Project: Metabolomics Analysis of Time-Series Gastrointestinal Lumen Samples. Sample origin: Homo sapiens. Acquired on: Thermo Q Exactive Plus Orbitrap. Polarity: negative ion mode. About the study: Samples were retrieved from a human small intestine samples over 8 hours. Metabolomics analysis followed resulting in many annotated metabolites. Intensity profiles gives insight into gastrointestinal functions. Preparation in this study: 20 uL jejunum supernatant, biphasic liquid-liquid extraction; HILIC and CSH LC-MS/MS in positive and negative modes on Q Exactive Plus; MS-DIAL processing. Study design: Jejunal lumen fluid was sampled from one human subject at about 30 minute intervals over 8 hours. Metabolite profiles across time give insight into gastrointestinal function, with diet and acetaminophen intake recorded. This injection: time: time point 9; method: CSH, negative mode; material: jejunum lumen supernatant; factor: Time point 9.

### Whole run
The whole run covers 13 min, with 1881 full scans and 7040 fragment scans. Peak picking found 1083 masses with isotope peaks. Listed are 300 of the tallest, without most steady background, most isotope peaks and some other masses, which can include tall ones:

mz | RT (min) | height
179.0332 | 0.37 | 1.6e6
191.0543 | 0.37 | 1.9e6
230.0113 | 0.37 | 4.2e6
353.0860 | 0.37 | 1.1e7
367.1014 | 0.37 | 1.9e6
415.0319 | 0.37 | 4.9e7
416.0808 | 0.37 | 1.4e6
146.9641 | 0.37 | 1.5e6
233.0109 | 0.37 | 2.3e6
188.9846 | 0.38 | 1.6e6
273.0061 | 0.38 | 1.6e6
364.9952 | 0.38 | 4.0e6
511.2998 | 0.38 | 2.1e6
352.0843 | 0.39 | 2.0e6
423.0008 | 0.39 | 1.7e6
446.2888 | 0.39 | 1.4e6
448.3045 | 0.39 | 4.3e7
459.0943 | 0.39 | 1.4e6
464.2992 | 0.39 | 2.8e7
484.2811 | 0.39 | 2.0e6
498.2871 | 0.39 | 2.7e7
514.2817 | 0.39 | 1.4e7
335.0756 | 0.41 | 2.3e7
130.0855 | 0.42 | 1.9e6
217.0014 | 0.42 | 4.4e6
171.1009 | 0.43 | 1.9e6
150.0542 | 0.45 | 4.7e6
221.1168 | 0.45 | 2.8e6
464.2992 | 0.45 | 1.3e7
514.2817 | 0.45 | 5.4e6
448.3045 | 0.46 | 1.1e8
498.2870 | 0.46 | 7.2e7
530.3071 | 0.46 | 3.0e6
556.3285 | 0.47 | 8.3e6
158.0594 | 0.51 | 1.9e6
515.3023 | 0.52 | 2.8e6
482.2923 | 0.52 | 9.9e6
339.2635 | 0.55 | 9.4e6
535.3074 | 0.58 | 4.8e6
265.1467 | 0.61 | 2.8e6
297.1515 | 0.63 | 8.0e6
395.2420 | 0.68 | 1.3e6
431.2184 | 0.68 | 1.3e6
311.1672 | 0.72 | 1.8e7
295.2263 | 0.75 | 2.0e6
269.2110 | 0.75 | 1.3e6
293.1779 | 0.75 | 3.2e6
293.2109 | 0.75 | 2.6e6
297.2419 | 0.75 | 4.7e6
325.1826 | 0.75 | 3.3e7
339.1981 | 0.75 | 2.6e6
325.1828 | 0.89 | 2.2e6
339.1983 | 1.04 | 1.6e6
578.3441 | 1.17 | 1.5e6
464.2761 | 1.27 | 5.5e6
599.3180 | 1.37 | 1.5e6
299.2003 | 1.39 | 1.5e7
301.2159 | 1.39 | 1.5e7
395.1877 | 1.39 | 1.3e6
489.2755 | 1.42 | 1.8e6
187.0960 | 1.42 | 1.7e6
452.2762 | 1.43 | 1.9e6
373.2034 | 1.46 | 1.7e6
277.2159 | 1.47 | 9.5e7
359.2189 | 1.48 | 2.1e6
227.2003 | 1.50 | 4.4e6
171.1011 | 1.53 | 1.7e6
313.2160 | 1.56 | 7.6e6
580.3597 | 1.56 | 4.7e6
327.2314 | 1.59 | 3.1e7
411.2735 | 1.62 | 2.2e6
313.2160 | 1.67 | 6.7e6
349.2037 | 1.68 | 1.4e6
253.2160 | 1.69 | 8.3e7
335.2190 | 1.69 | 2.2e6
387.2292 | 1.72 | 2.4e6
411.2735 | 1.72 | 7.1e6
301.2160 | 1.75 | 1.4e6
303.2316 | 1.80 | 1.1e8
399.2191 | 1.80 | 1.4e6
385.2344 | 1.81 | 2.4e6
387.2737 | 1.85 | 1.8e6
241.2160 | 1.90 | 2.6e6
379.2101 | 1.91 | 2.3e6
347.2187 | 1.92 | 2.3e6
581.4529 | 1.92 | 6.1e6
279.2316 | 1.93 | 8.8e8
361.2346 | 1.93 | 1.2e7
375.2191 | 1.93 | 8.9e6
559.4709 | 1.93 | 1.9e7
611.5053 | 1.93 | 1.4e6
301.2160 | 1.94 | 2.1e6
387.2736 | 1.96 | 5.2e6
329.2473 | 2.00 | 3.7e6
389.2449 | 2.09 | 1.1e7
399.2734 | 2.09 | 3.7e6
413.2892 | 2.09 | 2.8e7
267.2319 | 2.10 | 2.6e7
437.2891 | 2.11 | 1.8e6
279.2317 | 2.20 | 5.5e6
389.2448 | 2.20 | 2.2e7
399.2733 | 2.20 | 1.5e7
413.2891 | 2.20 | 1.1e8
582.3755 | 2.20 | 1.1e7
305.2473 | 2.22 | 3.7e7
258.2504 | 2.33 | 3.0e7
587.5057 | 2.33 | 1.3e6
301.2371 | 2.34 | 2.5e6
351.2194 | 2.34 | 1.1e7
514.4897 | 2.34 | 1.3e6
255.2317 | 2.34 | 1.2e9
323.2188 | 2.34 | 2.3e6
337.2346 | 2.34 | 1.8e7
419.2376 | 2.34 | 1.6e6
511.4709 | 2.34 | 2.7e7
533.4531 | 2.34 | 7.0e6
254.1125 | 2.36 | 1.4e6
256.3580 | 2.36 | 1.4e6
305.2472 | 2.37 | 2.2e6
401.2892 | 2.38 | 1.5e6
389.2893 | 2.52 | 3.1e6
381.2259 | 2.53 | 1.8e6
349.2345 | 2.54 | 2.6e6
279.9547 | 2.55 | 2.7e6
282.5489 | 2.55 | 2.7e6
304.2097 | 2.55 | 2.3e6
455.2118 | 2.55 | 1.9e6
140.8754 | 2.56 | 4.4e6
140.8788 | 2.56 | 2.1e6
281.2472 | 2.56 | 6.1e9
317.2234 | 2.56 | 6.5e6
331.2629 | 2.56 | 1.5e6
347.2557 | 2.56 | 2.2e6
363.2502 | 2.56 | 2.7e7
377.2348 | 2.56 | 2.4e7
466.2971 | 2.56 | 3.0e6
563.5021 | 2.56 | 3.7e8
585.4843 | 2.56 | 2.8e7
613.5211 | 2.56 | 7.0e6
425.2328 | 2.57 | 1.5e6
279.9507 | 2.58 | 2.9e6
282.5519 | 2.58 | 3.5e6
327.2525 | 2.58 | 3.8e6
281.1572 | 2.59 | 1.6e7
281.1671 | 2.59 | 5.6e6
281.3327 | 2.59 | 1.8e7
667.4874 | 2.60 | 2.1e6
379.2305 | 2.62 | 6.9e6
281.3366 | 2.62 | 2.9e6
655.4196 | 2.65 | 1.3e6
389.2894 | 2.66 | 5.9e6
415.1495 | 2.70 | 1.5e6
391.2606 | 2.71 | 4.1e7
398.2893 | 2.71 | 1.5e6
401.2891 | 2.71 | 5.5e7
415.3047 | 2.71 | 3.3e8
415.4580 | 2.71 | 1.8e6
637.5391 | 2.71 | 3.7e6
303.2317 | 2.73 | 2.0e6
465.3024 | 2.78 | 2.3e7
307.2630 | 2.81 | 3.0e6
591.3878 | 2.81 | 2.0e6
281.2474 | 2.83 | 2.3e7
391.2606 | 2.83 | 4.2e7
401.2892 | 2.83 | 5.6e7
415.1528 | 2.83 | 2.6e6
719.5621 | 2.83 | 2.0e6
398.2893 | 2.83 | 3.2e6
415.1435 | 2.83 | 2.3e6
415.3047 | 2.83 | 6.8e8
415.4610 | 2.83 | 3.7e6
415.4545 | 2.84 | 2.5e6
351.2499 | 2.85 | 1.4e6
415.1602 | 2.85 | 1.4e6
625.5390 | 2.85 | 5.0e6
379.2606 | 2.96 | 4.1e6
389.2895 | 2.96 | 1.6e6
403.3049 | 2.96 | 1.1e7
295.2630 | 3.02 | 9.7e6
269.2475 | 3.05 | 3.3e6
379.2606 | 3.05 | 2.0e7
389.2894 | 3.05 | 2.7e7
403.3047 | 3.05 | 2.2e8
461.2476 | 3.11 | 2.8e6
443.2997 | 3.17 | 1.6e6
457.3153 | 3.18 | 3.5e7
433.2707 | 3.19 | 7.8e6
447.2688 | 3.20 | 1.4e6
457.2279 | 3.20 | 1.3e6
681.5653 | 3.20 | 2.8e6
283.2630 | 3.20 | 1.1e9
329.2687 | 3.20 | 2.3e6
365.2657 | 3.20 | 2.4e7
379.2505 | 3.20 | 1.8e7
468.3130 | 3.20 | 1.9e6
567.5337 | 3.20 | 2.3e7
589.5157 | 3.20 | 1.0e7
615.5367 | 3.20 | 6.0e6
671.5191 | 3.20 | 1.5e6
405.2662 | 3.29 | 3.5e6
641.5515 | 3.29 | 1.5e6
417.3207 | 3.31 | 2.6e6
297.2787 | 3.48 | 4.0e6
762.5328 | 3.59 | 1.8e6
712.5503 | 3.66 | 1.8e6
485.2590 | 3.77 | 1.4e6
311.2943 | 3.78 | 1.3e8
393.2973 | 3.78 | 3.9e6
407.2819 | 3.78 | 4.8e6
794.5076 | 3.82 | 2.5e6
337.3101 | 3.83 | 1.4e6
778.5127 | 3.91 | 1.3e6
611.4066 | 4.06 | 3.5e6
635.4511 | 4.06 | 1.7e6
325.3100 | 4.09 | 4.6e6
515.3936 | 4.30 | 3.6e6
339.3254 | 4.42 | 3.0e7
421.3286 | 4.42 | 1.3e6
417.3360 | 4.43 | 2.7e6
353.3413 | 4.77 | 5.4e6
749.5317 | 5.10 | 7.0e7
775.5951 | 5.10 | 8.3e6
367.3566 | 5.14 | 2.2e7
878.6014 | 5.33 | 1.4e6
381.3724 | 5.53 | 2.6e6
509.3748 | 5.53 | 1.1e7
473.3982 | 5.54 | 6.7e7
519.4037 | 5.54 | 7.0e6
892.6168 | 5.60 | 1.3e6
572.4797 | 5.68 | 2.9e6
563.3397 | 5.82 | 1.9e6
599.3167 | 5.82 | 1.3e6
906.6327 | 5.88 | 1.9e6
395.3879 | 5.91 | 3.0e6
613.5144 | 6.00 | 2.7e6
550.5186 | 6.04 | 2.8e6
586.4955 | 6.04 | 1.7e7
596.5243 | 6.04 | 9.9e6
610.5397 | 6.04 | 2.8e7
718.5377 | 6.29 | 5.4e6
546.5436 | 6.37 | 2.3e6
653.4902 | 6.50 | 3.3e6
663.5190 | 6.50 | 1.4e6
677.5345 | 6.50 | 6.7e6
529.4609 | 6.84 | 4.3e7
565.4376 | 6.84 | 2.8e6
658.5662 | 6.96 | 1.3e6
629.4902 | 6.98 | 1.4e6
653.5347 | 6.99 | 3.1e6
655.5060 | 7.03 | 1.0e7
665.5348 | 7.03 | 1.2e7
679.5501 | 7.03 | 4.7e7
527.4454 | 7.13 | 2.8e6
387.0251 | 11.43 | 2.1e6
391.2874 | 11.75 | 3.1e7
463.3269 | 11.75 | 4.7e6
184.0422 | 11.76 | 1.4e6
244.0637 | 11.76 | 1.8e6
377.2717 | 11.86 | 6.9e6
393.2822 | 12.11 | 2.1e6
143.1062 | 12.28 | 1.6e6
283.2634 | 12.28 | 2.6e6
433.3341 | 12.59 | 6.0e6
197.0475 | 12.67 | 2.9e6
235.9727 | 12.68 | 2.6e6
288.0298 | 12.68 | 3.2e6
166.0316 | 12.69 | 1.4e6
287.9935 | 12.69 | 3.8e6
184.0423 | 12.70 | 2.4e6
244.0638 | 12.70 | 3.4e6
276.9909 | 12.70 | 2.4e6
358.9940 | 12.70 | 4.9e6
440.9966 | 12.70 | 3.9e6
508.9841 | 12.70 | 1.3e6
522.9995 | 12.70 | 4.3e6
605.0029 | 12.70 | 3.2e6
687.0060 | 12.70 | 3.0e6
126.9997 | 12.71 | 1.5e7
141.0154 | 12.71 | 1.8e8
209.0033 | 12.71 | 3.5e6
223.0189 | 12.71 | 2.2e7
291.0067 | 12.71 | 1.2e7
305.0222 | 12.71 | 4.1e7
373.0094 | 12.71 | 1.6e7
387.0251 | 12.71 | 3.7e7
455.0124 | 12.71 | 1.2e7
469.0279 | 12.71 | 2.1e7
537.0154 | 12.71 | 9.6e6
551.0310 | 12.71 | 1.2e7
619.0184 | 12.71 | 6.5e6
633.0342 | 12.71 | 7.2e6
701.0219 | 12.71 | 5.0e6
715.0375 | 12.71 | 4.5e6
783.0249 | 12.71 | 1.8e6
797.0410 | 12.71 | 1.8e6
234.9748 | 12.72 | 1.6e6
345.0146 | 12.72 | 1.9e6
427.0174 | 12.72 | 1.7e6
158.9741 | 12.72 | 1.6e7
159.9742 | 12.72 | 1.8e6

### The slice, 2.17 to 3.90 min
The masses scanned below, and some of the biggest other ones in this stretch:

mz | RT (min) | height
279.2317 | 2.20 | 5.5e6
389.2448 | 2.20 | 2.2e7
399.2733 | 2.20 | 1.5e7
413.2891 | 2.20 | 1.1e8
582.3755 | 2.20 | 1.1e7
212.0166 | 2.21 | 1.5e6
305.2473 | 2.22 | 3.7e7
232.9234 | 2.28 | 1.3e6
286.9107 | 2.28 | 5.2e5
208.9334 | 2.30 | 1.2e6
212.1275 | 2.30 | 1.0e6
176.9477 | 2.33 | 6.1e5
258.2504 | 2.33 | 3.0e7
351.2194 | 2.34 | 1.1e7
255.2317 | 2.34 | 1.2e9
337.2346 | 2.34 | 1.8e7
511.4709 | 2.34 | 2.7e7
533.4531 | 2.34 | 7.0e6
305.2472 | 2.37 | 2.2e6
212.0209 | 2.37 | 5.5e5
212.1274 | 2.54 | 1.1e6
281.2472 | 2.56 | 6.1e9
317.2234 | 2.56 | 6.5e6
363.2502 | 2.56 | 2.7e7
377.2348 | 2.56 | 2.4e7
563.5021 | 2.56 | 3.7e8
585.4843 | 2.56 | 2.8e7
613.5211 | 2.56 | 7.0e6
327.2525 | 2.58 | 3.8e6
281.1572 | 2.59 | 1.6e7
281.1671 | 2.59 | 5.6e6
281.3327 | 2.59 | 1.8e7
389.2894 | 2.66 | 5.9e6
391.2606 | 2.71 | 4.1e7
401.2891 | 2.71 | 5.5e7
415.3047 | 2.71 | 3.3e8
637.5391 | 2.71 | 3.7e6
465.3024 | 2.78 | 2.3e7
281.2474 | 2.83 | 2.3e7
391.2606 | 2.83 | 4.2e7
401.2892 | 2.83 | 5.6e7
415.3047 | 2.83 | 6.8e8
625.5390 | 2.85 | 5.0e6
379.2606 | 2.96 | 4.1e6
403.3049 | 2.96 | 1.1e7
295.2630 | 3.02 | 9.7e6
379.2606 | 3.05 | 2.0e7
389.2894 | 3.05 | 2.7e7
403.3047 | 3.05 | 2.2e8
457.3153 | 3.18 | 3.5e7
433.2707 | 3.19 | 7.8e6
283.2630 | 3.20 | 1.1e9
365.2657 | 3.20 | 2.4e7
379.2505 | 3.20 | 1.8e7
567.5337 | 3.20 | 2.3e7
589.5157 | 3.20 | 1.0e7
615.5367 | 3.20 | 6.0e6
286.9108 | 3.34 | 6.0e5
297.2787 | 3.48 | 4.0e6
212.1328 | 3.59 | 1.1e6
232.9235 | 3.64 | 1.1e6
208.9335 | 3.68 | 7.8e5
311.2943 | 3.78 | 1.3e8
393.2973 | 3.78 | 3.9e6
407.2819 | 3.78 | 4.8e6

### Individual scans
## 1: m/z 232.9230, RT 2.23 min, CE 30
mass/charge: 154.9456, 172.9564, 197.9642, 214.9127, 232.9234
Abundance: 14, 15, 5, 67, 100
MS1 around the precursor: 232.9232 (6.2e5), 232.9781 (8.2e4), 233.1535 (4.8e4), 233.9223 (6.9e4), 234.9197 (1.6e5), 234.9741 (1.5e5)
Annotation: Reads as inorganic or metal-containing ion. Estimated probability 0.80.

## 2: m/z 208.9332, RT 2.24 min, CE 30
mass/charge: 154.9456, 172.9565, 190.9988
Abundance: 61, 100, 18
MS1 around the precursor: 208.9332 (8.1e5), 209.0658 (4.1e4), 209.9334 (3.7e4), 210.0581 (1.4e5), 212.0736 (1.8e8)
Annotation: C7H4Cl3O-; most likely C7H5Cl3O as [M-H]-. No structure assigned. Estimated probability 0.81.
Peak assignments: m/z 172.9565 C7H3Cl2O- loss of HCl

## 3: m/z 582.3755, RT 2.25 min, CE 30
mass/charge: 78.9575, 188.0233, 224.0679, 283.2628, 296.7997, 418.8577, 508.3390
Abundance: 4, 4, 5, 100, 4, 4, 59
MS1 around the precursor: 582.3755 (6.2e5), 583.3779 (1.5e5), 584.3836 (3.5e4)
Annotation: A weak lead: LPC 18:0, C26H54NO7P, [M+CH3COO]-. Estimated probability 0.65.
Peak assignments: m/z 508.3390 C25H51NO7P- loss of C3H6O2; m/z 283.2628 C18H35O2-; m/z 224.0679 C7H15NO5P-

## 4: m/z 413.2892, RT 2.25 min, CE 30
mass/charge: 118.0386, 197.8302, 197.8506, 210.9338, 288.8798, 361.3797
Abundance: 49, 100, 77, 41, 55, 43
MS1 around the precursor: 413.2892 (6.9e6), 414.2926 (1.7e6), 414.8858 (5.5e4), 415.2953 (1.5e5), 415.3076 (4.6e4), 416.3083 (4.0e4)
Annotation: Tentative composition C23H41O6-. A better scan would help confirm this. Some main peaks are unassigned, so the spectrum may be mixed.

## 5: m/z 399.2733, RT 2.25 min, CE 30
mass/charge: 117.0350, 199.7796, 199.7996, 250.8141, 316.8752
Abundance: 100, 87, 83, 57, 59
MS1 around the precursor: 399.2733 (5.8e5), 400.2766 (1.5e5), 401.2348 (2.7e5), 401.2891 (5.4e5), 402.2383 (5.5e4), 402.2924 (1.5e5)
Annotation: Appears at about the same time as scan 4, and the two masses fit one molecule, C21H38O4, as [M+CH3COO]- there and [M+HCOO]- here. The ion is then C22H39O6-.

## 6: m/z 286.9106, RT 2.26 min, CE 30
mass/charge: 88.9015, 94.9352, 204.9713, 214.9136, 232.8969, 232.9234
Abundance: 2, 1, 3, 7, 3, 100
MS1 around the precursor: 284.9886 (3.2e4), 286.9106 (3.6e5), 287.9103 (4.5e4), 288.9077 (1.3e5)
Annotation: Reads as metal adduct ion. Estimated probability 0.62.

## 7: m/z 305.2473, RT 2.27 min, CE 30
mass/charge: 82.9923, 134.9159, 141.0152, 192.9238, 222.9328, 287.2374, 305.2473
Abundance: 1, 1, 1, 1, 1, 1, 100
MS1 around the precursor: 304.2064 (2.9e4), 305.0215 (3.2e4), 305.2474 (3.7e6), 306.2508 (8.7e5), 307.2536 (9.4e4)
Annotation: Ion formula C20H33O2-; adduct and structure open. May be an in-source fragment.

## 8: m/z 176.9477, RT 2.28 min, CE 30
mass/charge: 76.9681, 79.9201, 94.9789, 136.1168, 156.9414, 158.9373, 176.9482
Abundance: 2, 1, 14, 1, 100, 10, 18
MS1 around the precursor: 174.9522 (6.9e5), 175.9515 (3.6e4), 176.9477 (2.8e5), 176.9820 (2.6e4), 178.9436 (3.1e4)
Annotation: Mass differences fit H2O to 158.9373, HF to 156.9414.

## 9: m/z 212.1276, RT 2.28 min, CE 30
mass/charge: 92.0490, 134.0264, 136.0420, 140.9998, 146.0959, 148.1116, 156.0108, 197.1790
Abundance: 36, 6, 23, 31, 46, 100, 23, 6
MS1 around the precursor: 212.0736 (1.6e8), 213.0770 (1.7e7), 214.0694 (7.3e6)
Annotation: Mass differences fit CH2O2 + H2O to 148.1116. The spectrum may be mixed.

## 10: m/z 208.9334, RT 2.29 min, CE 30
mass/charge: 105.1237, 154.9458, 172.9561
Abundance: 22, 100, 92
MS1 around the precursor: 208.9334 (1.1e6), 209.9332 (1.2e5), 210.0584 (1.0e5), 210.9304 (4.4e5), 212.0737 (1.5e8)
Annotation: Ion formula C7H4Cl3O-; adduct and structure open. A better scan would help confirm this. Estimated probability 0.95.
Peak assignments: m/z 172.9561 C7H3Cl2O- loss of HCl

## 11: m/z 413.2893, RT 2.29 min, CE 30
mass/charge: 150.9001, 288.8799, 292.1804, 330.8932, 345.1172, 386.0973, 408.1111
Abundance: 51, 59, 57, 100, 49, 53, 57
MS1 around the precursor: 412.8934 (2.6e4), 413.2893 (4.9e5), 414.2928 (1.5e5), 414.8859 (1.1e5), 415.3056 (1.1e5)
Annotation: Tentative composition C23H41O6-. A better scan would help confirm this. Some main peaks are unassigned, so the spectrum may be mixed.

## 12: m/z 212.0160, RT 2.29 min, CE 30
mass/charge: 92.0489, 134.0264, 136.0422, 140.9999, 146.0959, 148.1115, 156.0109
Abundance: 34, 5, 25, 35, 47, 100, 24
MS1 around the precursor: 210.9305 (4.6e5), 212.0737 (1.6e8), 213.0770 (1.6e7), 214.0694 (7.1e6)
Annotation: No confident match or formula. The spectrum may be mixed.

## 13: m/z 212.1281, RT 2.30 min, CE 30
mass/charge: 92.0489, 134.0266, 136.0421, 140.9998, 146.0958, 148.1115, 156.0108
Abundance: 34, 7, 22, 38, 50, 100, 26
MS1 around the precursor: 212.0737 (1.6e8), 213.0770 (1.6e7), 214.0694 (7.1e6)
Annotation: Mass differences fit CH2O2 + H2O to 148.1115. The spectrum may be mixed.

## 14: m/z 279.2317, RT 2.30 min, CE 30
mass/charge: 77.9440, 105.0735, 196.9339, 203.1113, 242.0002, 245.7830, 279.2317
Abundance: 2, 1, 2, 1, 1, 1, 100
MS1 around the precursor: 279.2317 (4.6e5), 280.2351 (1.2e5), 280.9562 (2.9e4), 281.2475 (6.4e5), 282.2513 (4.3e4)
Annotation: Tentative composition C18H31O2-.

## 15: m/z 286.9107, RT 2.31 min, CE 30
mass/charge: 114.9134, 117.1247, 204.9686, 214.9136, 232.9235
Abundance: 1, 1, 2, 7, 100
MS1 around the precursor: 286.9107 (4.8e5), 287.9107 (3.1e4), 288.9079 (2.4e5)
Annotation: Reads as metal adduct ion. Estimated probability 0.62.

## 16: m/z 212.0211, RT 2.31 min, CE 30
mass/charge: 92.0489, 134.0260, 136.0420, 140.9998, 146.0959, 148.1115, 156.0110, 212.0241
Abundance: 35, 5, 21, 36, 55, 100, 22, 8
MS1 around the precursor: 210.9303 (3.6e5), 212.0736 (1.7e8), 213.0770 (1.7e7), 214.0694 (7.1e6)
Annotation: Unassigned.

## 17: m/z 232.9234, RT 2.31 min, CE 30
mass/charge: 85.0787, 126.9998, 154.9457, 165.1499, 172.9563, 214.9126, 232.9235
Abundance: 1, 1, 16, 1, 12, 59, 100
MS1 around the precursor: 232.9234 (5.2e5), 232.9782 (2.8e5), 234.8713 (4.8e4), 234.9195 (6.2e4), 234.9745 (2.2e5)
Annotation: Reads as inorganic or metal-containing ion. Estimated probability 0.80.

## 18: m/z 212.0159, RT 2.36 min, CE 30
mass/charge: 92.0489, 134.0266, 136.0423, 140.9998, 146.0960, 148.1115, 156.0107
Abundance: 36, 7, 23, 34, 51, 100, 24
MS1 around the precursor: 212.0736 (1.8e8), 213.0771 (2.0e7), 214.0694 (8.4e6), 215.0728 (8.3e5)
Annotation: No confident match or formula. The spectrum may be mixed.

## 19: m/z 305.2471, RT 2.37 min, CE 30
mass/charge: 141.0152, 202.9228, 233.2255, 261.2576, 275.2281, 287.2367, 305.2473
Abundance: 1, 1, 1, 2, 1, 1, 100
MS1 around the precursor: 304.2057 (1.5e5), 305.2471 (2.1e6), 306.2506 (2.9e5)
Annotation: C20H33O2-; most likely C20H34O2 as [M-H]-. No structure assigned. Estimated probability 0.95. Class: Fatty Acyls.
Peak assignments: m/z 305.2473 C20H33O2- (precursor); m/z 287.2367 C20H31O- loss of H2O; m/z 261.2576 C19H33- loss of CO2; m/z 233.2255 C17H29- loss of C3H4O2

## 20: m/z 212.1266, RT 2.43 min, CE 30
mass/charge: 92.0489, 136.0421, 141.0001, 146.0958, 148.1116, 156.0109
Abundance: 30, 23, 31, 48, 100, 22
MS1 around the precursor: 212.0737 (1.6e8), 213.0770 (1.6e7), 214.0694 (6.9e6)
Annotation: Unknown. The spectrum may be mixed.

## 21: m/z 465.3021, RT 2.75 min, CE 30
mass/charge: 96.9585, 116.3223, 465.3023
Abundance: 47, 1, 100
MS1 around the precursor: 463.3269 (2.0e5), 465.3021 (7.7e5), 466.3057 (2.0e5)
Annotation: Ion formula C27H45O4S-; adduct and structure open. A better scan would help confirm this.

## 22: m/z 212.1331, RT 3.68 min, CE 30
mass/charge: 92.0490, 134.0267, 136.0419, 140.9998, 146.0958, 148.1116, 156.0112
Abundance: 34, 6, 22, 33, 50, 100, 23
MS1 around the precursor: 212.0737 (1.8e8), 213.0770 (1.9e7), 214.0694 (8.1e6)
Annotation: No annotation. The spectrum may be mixed.

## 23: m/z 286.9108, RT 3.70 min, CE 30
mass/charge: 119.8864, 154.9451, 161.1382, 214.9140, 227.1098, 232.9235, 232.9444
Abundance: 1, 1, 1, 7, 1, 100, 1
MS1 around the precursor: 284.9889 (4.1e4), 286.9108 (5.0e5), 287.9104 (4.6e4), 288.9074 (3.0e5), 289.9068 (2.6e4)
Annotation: Tentative formulas, best first: C10H5BrClO3- 0.55. Top candidate: [M-H]- of C10H6BrClO3.

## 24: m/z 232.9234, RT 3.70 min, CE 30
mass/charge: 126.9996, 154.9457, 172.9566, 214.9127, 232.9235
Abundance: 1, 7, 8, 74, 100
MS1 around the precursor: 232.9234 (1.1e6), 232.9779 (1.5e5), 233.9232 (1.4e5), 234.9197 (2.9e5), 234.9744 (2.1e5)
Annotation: Reads as inorganic or metal-containing ion. Estimated probability 0.80.

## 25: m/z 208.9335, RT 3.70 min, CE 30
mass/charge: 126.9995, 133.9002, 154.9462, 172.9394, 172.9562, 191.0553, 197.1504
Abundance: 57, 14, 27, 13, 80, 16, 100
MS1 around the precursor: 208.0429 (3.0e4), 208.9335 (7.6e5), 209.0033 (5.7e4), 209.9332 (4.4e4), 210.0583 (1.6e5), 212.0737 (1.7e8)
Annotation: Tentative composition C7H4Cl3O-. A better scan would help confirm this. Some main peaks are unassigned, so the spectrum may be mixed.

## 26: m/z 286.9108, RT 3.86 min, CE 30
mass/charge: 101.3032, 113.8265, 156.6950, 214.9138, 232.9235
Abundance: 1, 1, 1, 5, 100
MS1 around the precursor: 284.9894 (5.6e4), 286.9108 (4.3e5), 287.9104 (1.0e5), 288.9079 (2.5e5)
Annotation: Reads as inorganic or metal-containing ion. A better scan would help confirm this. Estimated probability 0.78.

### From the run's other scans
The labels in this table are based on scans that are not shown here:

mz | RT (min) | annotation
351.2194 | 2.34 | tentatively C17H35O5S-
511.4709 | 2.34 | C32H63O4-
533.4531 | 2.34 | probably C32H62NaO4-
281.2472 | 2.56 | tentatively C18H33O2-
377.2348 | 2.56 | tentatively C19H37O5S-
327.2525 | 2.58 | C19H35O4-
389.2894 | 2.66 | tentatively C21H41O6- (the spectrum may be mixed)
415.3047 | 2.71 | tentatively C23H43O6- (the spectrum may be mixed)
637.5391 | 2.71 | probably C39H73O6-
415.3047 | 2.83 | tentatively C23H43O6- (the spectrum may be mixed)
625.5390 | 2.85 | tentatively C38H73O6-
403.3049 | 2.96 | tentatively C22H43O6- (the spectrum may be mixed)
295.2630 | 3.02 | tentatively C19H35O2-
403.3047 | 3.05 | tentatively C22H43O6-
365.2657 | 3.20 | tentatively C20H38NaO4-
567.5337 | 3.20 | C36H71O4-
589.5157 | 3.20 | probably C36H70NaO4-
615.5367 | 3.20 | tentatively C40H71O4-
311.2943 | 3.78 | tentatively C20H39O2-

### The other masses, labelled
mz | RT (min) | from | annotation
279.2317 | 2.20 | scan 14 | tentatively C18H31O2-
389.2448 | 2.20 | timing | probably [M+Cl]- of the molecule that gives 413.2891 (tentatively C21H38O4)
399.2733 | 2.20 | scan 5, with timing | probably [M+HCOO]- of the molecule that gives 413.2891 (tentatively C21H38O4)
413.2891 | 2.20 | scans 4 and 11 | tentatively C23H41O6- (the spectrum may be mixed), which with 399.2733 and 389.2448 fits [M+CH3COO]- of C21H38O4
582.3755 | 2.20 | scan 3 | tentatively LPC 18:0, C26H54NO7P [M+CH3COO]-
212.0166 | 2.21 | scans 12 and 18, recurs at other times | unassigned (perhaps background, or a peak's tail)
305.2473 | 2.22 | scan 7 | probably C20H33O2-
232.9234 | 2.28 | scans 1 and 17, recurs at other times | probably an inorganic or metal-containing ion (perhaps background, or a peak's tail)
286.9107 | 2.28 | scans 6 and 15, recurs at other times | probably a metal adduct ion (perhaps background, or a peak's tail)
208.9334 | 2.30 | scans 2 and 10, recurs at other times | probably C7H5Cl3O [M-H]- (perhaps background, or a peak's tail)
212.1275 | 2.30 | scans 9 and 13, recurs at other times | unassigned (perhaps background, or a peak's tail)
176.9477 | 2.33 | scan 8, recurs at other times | unassigned (perhaps background, or a peak's tail)
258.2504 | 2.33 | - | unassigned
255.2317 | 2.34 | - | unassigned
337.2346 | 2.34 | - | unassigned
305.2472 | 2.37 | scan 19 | probably C20H34O2 [M-H]-
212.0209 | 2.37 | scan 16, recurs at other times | unassigned (perhaps background, or a peak's tail)
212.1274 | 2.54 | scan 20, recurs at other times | unassigned (perhaps background, or a peak's tail)
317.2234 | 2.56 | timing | probably [M+Cl]- of the molecule that gives 281.2472 (tentatively C18H34O2)
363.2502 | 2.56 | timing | probably [M-H+CH3COONa]- of the molecule that gives 281.2472 (tentatively C18H34O2)
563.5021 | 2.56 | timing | probably [2M-H]- of the molecule that gives 281.2472 (tentatively C18H34O2)
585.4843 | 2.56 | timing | probably [2M+Na-2H]- of the molecule that gives 281.2472 (tentatively C18H34O2)
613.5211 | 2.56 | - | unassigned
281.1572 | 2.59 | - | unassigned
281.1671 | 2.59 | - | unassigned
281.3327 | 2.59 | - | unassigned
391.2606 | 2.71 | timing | probably [M+Cl]- of the molecule that gives 415.3047 (tentatively C21H40O4)
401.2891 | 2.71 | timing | probably [M+HCOO]- of the molecule that gives 415.3047 (tentatively C21H40O4)
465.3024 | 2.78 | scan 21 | probably C27H45O4S-
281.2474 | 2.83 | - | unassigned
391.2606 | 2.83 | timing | probably [M+Cl]- of the molecule that gives 415.3047 (tentatively C21H40O4)
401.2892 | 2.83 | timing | probably [M+HCOO]- of the molecule that gives 415.3047 (tentatively C21H40O4)
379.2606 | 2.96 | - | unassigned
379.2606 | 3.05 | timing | probably [M+Cl]- of the molecule that gives 403.3047 (tentatively C20H40O4)
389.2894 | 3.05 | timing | probably [M+HCOO]- of the molecule that gives 403.3047 (tentatively C20H40O4)
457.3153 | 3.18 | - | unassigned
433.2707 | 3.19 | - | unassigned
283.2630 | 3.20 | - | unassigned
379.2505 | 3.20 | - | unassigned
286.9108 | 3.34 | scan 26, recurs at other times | probably an inorganic or metal-containing ion (perhaps background, or a peak's tail)
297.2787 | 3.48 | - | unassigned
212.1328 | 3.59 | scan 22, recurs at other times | unassigned (perhaps background, or a peak's tail)
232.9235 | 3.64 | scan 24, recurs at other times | probably an inorganic or metal-containing ion (perhaps background, or a peak's tail)
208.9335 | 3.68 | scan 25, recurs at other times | tentatively C7H4Cl3O- (the spectrum may be mixed) (perhaps background, or a peak's tail)
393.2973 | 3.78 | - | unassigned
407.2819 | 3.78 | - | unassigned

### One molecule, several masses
- At 2.20 min, 3 masses probably come from one molecule, C21H38O4: 413.2891 [M+CH3COO]-, 399.2733 [M+HCOO]- and 389.2448 [M+Cl]-.
- At 2.56 min, 5 masses probably come from one molecule, C18H34O2: 281.2472 [M-H]-, 317.2234 [M+Cl]-, 363.2502 [M-H+CH3COONa]-, 563.5021 [2M-H]- and 585.4843 [2M+Na-2H]-.
- At 2.71 min, 3 masses probably come from one molecule, C21H40O4: 415.3047 [M+CH3COO]-, 401.2891 [M+HCOO]- and 391.2606 [M+Cl]-.
- At 2.83 min, 3 masses probably come from one molecule, C21H40O4: 415.3047 [M+CH3COO]-, 401.2892 [M+HCOO]- and 391.2606 [M+Cl]-.
- At 3.05 min, 3 masses probably come from one molecule, C20H40O4: 403.3047 [M+CH3COO]-, 389.2894 [M+HCOO]- and 379.2606 [M+Cl]-.